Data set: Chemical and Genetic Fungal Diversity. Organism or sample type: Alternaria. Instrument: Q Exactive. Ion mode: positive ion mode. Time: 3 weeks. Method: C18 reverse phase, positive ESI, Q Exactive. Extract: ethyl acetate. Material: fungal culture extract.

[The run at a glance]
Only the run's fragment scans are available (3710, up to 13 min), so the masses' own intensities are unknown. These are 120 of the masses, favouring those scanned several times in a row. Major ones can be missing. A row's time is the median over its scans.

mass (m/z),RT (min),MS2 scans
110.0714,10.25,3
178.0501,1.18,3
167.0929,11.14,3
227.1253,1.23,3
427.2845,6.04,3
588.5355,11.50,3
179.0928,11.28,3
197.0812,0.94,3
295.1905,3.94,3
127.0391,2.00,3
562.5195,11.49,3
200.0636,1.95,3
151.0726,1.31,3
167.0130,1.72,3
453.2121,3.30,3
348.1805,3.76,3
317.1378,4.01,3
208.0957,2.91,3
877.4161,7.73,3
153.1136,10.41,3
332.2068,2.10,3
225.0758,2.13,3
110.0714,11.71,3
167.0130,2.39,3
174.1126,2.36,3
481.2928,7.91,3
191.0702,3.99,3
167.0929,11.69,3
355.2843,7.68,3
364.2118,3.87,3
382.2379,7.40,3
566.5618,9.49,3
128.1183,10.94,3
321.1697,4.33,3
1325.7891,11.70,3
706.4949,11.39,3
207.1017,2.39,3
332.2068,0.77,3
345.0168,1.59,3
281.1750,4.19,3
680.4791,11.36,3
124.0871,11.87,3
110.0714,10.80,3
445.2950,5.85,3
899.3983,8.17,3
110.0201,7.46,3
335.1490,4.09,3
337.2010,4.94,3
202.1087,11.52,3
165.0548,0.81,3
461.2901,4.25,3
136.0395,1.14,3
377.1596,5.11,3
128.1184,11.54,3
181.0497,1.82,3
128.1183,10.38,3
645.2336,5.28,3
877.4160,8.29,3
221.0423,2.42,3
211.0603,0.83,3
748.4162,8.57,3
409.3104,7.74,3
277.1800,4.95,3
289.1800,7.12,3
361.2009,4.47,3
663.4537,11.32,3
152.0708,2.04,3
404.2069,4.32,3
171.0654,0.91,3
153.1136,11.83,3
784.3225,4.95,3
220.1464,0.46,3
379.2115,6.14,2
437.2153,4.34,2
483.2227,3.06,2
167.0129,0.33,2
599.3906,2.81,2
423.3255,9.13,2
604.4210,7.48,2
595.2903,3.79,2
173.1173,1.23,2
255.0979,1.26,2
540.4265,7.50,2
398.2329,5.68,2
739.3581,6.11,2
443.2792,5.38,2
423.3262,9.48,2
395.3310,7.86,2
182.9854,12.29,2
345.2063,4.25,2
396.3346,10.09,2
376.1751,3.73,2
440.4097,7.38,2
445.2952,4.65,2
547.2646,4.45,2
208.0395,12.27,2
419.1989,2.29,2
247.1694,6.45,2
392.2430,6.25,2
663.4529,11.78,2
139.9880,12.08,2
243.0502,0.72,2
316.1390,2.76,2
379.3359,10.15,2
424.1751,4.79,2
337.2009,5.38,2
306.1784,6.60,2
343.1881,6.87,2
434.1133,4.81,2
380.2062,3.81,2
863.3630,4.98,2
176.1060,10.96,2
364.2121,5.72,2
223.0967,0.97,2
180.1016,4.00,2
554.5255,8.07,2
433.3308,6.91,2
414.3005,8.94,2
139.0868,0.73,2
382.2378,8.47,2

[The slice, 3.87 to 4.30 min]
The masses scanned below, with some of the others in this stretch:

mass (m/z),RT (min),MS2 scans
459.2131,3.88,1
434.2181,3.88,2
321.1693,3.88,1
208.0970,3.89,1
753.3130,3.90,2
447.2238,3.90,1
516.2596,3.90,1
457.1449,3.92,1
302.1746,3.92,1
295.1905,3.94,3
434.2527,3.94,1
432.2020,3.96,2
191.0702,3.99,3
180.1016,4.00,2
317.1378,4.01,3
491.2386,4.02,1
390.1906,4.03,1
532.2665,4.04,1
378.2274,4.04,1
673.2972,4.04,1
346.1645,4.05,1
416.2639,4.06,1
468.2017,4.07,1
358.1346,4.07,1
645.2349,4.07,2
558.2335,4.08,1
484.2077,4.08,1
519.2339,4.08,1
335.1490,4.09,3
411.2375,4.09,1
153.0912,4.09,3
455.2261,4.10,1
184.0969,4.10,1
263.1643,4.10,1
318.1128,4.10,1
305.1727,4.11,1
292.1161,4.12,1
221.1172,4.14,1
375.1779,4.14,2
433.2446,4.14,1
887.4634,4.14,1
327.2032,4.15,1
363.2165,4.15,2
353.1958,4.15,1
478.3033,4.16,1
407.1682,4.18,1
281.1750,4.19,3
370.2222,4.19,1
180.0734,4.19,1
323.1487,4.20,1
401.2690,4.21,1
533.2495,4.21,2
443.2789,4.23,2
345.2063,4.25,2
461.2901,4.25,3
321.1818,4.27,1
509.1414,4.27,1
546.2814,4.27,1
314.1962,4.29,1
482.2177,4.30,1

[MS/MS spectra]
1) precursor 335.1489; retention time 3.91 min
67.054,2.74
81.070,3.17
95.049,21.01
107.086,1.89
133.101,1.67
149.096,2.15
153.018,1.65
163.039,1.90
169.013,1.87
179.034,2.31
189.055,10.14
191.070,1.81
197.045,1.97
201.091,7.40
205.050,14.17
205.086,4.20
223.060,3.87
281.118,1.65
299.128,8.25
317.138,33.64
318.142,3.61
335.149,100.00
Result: The ion is C18H23O6+. (p = 0.99).
Assigned peaks:
67.054 C5H7+
81.070 C6H9+
95.049 C6H7O+
107.086 C8H11+
133.101 C10H13+
149.096 C10H13O+
153.018 C7H5O4+
163.039 C9H7O3+
169.013 C7H5O5+
179.034 C9H7O4+
189.055 C11H9O3+
191.070 C11H11O3+
197.045 C9H9O5+
201.091 C13H13O2+
205.050 C11H9O4+
205.086 C12H13O3+
223.060 C11H11O5+
281.118 C18H17O3+
299.128 C18H19O4+
317.138 C18H21O5+
335.149 precursor

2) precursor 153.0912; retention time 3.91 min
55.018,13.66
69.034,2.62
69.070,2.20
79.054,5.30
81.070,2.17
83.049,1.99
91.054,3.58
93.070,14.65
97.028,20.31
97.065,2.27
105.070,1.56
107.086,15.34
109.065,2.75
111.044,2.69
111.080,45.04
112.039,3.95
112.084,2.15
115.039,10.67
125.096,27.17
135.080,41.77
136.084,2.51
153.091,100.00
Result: The ion is C9H13O2+. (p = 1.00).
Assigned peaks:
55.018 C3H3O+
69.034 C4H5O+
69.070 C5H9+
79.054 C6H7+
81.070 C6H9+
83.049 C5H7O+
91.054 C7H7+
93.070 C7H9+
97.028 C5H5O2+
97.065 C6H9O+
107.086 C8H11+
109.065 C7H9O+
111.044 C6H7O2+
111.080 C7H11O+
125.096 C8H13O+
135.080 C9H11O+
153.091 precursor

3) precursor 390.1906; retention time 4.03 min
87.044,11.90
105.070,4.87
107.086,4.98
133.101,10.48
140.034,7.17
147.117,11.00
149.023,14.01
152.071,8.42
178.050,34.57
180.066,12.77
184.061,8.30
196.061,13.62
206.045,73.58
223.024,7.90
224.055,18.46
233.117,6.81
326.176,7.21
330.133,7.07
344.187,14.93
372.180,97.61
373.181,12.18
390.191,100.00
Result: C21H28NO6+; most likely C21H27NO6 as [M+H]+. No structure assigned. (p = 0.90).
Assigned peaks:
87.044 C4H7O2+
105.070 C8H9+
107.086 C8H11+
133.101 C10H13+
140.034 C6H6NO3+
147.117 C11H15+
149.023 C8H5O3+
152.071 C8H10NO2+
178.050 C9H8NO3+
180.066 C9H10NO3+
184.061 C8H10NO4+
196.061 C9H10NO4+
206.045 C10H8NO4+
223.024 C10H7O6+
224.055 C10H10NO5+
233.117 C14H17O3+
326.176 C20H24NO3+
330.133 C18H20NO5+
344.187 C20H26NO4+
372.180 C21H26NO5+
390.191 precursor

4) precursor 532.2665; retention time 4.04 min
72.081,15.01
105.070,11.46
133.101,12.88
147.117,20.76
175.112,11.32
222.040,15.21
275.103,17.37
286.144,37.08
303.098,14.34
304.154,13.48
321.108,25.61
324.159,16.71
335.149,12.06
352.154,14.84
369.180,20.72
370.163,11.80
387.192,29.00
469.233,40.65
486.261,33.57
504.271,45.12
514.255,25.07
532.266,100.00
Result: C27H38N3O8+; most likely C27H37N3O8 as [M+H]+. No structure assigned. (p = 0.84).
Assigned peaks:
72.081 C4H10N+
105.070 C8H9+
133.101 C10H13+
147.117 C11H15+
175.112 C12H15O+
222.040 C10H8NO5+
275.103 C14H15N2O4+
286.144 C17H20NO3+
303.098 C15H15N2O5+
304.154 C17H22NO4+
321.108 C15H17N2O6+
324.159 C20H22NO3+
335.149 C18H23O6+
352.154 C21H22NO4+
369.180 C21H25N2O4+
370.163 C18H26O8+•
387.192 C21H27N2O5+
469.233 C26H33N2O6+
486.261 C26H36N3O6+
504.271 C26H38N3O7+
514.255 C27H36N3O7+
532.266 precursor

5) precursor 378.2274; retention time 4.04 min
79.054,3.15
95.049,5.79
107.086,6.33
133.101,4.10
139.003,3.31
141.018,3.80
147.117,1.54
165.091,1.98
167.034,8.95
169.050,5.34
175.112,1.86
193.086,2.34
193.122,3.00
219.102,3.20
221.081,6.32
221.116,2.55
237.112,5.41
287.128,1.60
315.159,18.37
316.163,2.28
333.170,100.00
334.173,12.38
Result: C21H32NO5+; most likely C21H28O5 as [M+NH4]+. No structure assigned. (p = 0.77).
Assigned peaks:
95.049 C6H7O+
107.086 C8H11+
133.101 C10H13+
167.034 C8H7O4+
169.050 C8H9O4+
221.081 C12H13O4+
237.112 C13H17O4+
315.159 C19H23O4+
333.170 C19H25O5+

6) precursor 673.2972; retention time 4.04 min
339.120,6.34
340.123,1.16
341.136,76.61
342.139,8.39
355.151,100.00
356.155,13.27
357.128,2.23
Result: Ranked ion formulas (unconfirmed): C37H46NaO10+, score 0.33.

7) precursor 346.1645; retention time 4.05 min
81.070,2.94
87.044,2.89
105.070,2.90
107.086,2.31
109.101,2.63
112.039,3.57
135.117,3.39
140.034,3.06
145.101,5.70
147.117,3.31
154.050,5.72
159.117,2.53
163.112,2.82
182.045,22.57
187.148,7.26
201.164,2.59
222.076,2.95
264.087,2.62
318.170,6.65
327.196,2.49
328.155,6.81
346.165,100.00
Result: The ion is C19H24NO5+. (p = 1.00).
Assigned peaks:
81.070 C6H9+
87.044 C4H7O2+
105.070 C8H9+
107.086 C8H11+
109.101 C8H13+
112.039 C5H6NO2+
135.117 C10H15+
140.034 C6H6NO3+
145.101 C11H13+
147.117 C11H15+
154.050 C7H8NO3+
159.117 C12H15+
163.112 C11H15O+
182.045 C8H8NO4+
187.148 C14H19+
201.164 C15H21+
222.076 C11H12NO4+
264.087 C13H14NO5+
318.170 C18H24NO4+
328.155 C19H22NO4+
346.165 precursor

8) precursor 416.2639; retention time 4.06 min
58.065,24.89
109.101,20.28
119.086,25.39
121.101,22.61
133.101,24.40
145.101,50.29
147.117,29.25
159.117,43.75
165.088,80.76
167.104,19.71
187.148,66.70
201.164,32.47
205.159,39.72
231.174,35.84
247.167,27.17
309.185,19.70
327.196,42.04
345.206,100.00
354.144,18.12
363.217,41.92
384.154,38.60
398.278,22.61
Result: Best ion formula, uncertain: C21H38NO7+. A better scan would help confirm this. (p = 0.79).
Assigned peaks:
109.101 C8H13+
119.086 C9H11+
121.101 C9H13+
133.101 C10H13+
145.101 C11H13+
147.117 C11H15+
159.117 C12H15+
187.148 C14H19+
201.164 C15H21+
205.159 C14H21O+
327.196 C21H27O3+
345.206 C21H29O4+
363.217 C21H31O5+

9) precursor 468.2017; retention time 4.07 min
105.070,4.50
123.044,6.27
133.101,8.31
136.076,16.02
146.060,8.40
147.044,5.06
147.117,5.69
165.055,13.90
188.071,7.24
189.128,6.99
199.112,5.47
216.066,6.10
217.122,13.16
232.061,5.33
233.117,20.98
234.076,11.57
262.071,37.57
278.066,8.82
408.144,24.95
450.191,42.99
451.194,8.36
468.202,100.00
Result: The ion is C26H30NO7+. (p = 0.91).
Assigned peaks:
105.070 C8H9+
123.044 C7H7O2+
133.101 C10H13+
136.076 C8H10NO+
146.060 C9H8NO+
147.044 C9H7O2+
147.117 C11H15+
165.055 C9H9O3+
188.071 C11H10NO2+
189.128 C13H17O+
199.112 C14H15O+
216.066 C12H10NO3+
217.122 C14H17O2+
232.061 C12H10NO4+
233.117 C14H17O3+
234.076 C12H12NO4+
262.071 C13H12NO5+
278.066 C13H12NO6+
408.144 C23H22NO6+
450.191 C26H28NO6+
468.202 precursor

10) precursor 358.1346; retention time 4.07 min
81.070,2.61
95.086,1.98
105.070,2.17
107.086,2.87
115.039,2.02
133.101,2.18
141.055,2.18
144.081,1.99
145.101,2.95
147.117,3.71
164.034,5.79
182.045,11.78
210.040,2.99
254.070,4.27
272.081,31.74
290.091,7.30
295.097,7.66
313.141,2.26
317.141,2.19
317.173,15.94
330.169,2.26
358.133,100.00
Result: By mass alone: 147.117 C11H15+, 145.101 C11H13+, 144.081 C10H10N+, 141.055 C7H9O3+, 133.101 C10H13+, 115.039 C5H7O3+, 107.086 C8H11+, 105.070 C8H9+, 95.086 C7H11+, 81.070 C6H9+.

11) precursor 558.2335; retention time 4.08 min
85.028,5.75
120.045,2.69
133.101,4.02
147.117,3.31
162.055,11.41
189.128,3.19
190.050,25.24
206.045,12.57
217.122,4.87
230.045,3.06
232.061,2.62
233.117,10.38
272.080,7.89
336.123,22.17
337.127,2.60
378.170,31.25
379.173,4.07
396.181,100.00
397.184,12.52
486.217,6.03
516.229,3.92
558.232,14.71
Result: Losses from the precursor: C6H10O5 to 396.181, C6H12O6 to 378.170. By mass alone: 85.028 C4H5O2+.

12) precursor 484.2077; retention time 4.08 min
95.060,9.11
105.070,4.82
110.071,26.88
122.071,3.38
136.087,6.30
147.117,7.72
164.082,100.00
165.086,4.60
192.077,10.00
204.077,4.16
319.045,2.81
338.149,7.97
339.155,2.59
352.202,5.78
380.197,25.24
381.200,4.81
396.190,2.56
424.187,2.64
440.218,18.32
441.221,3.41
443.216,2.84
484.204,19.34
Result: Ranked ion formulas (unconfirmed): C25H30N3O7+, score 0.53. If right, neutral C25H29N3O7, [M+H]+. Assuming C25H30N3O7+: fragments: 440.218 C24H30N3O5+, 380.197 C22H26N3O3+, 352.202 C21H26N3O2+, 338.149 C19H20N3O3+, 204.077 C10H10N3O2+, 192.077 C9H10N3O2+, 164.082 C8H10N3O+, 147.117 C11H15+, 136.087 C7H10N3+, 110.071 C5H8N3+, 105.070 C8H9+, 95.060 C5H7N2+. Losses from the precursor: CO2 to 440.218.

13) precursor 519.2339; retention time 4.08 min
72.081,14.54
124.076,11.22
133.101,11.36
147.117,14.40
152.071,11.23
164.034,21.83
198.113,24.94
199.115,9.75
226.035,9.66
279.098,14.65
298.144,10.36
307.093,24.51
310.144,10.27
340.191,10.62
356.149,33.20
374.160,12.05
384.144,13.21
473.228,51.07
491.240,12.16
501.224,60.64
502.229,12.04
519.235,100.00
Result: C26H35N2O9+; most likely C26H34N2O9 as [M+H]+. No structure assigned. (p = 0.93).
Assigned peaks:
72.081 C4H10N+
124.076 C7H10NO+
133.101 C10H13+
147.117 C11H15+
152.071 C8H10NO2+
164.034 C8H6NO3+
198.113 C10H16NO3+
226.035 C9H8NO6+
279.098 C13H15N2O5+
298.144 C18H20NO3+
307.093 C14H15N2O6+
310.144 C19H20NO3+
340.191 C21H26NO3+
356.149 C20H22NO5+
374.160 C20H24NO6+
384.144 C21H22NO6+
473.228 C25H33N2O7+
491.240 C25H35N2O8+
501.224 C26H33N2O8+
519.235 precursor

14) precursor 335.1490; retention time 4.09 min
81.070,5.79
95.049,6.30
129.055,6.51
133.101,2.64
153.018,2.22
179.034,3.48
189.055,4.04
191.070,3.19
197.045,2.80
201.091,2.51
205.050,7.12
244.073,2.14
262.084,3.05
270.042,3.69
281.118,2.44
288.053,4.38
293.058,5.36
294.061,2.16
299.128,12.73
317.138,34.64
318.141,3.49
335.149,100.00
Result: The ion is C18H23O6+. (p = 0.98).
Assigned peaks:
81.070 C6H9+
95.049 C6H7O+
129.055 C6H9O3+
133.101 C10H13+
153.018 C7H5O4+
179.034 C9H7O4+
189.055 C11H9O3+
191.070 C11H11O3+
197.045 C9H9O5+
201.091 C13H13O2+
205.050 C11H9O4+
281.118 C18H17O3+
299.128 C18H19O4+
317.138 C18H21O5+
335.149 precursor

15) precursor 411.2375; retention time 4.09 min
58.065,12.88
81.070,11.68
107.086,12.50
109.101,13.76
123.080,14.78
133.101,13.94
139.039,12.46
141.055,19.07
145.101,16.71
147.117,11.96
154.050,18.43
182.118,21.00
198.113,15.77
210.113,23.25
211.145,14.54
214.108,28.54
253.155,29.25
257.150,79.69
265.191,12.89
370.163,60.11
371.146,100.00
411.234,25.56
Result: Best ion formula, uncertain: C22H35O7+. A better scan would help confirm this. Much of the strong signal is not assigned to this ion.

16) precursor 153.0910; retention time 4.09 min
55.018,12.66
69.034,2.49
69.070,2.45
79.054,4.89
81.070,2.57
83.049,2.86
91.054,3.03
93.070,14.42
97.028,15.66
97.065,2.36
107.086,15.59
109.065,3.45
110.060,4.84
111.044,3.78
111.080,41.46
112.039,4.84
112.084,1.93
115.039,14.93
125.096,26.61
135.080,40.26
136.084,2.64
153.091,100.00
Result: The ion is C9H13O2+. (p = 1.00).
Assigned peaks:
55.018 C3H3O+
69.034 C4H5O+
69.070 C5H9+
79.054 C6H7+
81.070 C6H9+
83.049 C5H7O+
91.054 C7H7+
93.070 C7H9+
97.028 C5H5O2+
97.065 C6H9O+
107.086 C8H11+
109.065 C7H9O+
111.044 C6H7O2+
111.080 C7H11O+
125.096 C8H13O+
135.080 C9H11O+
153.091 precursor

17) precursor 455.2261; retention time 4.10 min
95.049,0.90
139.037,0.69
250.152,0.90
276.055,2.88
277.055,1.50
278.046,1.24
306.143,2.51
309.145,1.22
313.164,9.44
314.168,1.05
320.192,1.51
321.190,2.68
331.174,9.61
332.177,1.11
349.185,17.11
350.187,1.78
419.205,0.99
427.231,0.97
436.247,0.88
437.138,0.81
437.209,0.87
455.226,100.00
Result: C22H32N4NaO5+; most likely C22H32N4O5 as [M+Na]+. No structure assigned. (p = 0.80).
Possible structures for C22H32N4O5 [M+Na]+ (probability):
51% CC(C)CC1NC(=O)C(C)N(C)C(=O)CNC(=O)C(C(O)c2ccccc2)N(C)C1=O
49% something else
Assigned peaks:
95.049 C6H7O+
139.037 C5H8NaO3+
250.152 C11H21N3NaO2+
277.055 C9H10N4NaO5+
306.143 C13H21N3NaO4+
309.145 C15H21N2O5+
313.164 C15H22N4NaO2+
321.190 C14H26N4NaO3+
331.174 C15H24N4NaO3+
349.185 C15H26N4NaO4+
427.231 C21H32N4NaO4+
455.226 precursor

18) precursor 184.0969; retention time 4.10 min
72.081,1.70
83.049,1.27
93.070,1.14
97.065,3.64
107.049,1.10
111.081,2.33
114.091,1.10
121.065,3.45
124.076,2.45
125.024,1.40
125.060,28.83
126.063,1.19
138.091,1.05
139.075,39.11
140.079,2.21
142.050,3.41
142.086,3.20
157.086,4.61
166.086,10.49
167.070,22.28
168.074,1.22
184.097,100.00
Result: The ion is C9H14NO3+. (p = 1.00).
Assigned peaks:
72.081 C4H10N+
97.065 C6H9O+
111.081 C7H11O+
121.065 C8H9O+
124.076 C7H10NO+
125.060 C7H9O2+
139.075 C8H11O2+
142.050 C6H8NO3+
142.086 C7H12NO2+
157.086 C8H13O3+
166.086 C9H12NO2+
167.070 C9H11O3+
184.097 precursor

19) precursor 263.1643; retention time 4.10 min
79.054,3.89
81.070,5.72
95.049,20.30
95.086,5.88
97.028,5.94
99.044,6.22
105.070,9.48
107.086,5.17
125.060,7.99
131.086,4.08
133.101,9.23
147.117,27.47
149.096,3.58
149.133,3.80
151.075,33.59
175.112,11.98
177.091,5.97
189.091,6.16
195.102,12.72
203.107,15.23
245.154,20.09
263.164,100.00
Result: The ion is C16H23O3+. (p = 1.00).
Assigned peaks:
79.054 C6H7+
81.070 C6H9+
95.049 C6H7O+
95.086 C7H11+
97.028 C5H5O2+
99.044 C5H7O2+
105.070 C8H9+
107.086 C8H11+
125.060 C7H9O2+
131.086 C10H11+
133.101 C10H13+
147.117 C11H15+
149.096 C10H13O+
149.133 C11H17+
151.075 C9H11O2+
175.112 C12H15O+
177.091 C11H13O2+
189.091 C12H13O2+
195.102 C11H15O3+
203.107 C13H15O2+
245.154 C16H21O2+
263.164 precursor

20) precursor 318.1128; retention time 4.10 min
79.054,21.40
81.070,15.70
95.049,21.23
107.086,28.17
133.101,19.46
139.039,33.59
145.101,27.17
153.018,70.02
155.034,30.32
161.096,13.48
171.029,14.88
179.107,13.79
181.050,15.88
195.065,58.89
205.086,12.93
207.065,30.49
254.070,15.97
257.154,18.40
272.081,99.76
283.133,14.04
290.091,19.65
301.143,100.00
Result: Likely calcium adduct ion: CaC14H20N3O3+. (p = 0.59)

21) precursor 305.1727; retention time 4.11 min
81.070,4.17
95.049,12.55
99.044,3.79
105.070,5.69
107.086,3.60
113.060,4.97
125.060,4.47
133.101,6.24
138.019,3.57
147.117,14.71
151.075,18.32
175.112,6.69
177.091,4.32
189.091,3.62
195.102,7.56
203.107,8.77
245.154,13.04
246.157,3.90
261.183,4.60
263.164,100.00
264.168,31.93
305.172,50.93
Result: C16H26NaO4+; most likely C16H26O4 as [M+Na]+. No structure assigned. A better scan would help confirm this. (p = 0.89).
Assigned peaks:
81.070 C6H9+
95.049 C6H7O+
105.070 C8H9+
113.060 C6H9O2+
125.060 C7H9O2+
133.101 C10H13+
147.117 C11H15+
151.075 C9H11O2+
175.112 C12H15O+
177.091 C11H13O2+
195.102 C11H15O3+
203.107 C13H15O2+
245.154 C16H21O2+
261.183 C15H26NaO2+
263.164 C16H23O3+
305.172 precursor

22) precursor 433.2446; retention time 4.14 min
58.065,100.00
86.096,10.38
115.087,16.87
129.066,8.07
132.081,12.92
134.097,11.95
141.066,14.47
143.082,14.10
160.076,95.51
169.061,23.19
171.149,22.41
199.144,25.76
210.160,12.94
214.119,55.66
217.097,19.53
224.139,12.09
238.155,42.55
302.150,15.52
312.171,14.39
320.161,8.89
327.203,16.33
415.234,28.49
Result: Comes out with scan 17, and the two masses fit one molecule, C22H32N4O5, as [M+Na]+ there and [M+H]+ here. [M+H]+ of C22H32N4O5; a weak lead is CC(C)CC1NC(=O)C(C)N(C)C(=O)CNC(=O)C(C(O)c2ccccc2)N(C)C1=O or something close to it. (p = 0.66). Class: Carboxylic acids and derivatives.
Assigned peaks:
58.065 C3H8N+
86.096 C5H12N+
115.087 C5H11N2O+
129.066 C5H9N2O2+
132.081 C9H10N+
134.097 C9H12N+
141.066 C6H9N2O2+
143.082 C6H11N2O2+
160.076 C10H10NO+
169.061 C7H9N2O3+
171.149 C9H19N2O+
199.144 C10H19N2O2+
210.160 C11H20N3O+
214.119 C9H16N3O3+
217.097 C12H13N2O2+
224.139 C11H18N3O2+
238.155 C12H20N3O2+
302.150 C16H20N3O3+
312.171 C18H22N3O2+
320.161 C16H22N3O4+
327.203 C15H27N4O4+
415.234 C22H31N4O4+

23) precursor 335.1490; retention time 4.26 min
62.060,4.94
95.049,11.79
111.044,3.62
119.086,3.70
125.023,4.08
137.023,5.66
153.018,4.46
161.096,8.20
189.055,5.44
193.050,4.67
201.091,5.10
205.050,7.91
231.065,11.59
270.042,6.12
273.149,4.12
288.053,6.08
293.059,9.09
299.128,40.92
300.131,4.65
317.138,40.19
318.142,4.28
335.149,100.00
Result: The ion is C18H23O6+. (p = 0.98).
Assigned peaks:
95.049 C6H7O+
111.044 C6H7O2+
119.086 C9H11+
125.023 C6H5O3+
137.023 C7H5O3+
153.018 C7H5O4+
161.096 C11H13O+
189.055 C11H9O3+
193.050 C10H9O4+
201.091 C13H13O2+
205.050 C11H9O4+
231.065 C13H11O4+
273.149 C17H21O3+
299.128 C18H19O4+
317.138 C18H21O5+
335.149 precursor

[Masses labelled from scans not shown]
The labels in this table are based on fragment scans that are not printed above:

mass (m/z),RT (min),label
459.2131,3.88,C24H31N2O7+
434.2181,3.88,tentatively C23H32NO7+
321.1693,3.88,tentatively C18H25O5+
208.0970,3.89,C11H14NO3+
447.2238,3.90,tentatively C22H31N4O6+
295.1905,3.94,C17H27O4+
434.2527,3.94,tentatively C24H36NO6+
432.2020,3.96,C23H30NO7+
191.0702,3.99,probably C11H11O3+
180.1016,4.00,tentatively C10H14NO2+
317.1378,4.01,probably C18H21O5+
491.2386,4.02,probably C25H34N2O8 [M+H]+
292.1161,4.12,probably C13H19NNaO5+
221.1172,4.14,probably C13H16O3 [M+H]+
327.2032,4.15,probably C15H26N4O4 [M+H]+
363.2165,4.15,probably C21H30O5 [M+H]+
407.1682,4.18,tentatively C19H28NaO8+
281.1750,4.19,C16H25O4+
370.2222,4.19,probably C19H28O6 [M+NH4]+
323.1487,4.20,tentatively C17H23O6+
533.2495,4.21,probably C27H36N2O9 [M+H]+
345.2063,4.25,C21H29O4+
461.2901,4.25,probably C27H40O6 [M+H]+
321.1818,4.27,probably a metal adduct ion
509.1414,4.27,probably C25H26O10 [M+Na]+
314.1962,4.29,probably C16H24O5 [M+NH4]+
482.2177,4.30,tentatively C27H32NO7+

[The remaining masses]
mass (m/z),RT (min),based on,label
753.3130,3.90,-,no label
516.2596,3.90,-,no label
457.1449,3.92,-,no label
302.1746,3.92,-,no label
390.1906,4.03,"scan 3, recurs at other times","probably C21H27NO6 [M+H]+ (perhaps background, or a peak's tail)"
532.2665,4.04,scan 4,probably C27H37N3O8 [M+H]+
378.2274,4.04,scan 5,probably C21H28O5 [M+NH4]+
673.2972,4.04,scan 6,no label
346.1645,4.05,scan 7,C19H24NO5+
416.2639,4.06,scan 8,tentatively C21H38NO7+
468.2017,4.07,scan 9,C26H30NO7+
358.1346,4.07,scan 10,no label
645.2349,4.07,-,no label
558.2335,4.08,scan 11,no label
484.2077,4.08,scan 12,no label
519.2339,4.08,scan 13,probably C26H34N2O9 [M+H]+
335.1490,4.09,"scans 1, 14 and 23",C18H23O6+
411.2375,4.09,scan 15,tentatively C22H35O7+ (the spectrum may be mixed)
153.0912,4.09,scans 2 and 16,C9H13O2+
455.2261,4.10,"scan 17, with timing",probably [M+Na]+ of the molecule that gives 433.2446 (C22H32N4O5)
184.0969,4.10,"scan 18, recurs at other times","C9H14NO3+ (perhaps background, or a peak's tail)"
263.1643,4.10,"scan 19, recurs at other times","C16H23O3+ (perhaps background, or a peak's tail)"
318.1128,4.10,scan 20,probably a calcium adduct ion
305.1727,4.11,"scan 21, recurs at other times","probably C16H26O4 [M+Na]+ (perhaps background, or a peak's tail)"
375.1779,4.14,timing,probably [M+Na]+ of the molecule that gives 370.2222 (C19H28O6)
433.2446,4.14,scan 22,"tentatively CC(C)CC1NC(=O)C(C)N(C)C(=O)CNC(=O)C(C(O)c2ccccc2)N(C)C1=O or an isomer, C22H32N4O5 [M+H]+"
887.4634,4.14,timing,probably [2M+Na]+ of the molecule that gives 433.2446 (C22H32N4O5)
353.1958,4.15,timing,probably [M+H]+ of the molecule that gives 370.2222 (C19H28O6)
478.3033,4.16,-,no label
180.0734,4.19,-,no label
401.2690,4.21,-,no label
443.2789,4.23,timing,probably [M+H-H2O]+ of the molecule that gives 461.2901 (C27H40O6)
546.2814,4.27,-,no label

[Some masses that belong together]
- At 4.14 min, 3 masses probably come from one molecule, tentatively CC(C)CC1NC(=O)C(C)N(C)C(=O)CNC(=O)C(C(O)c2ccccc2)N(C)C1=O or an isomer (C22H32N4O5): 433.2446 [M+H]+, 455.2261 [M+Na]+ and 887.4634 [2M+Na]+.
- At 4.19 min, 3 masses probably come from one molecule, C19H28O6: 370.2222 [M+NH4]+, 353.1958 [M+H]+ and 375.1779 [M+Na]+.
- At 4.25 min, 2 masses probably come from one molecule, C27H40O6: 461.2901 [M+H]+ and 443.2789 [M+H-H2O]+.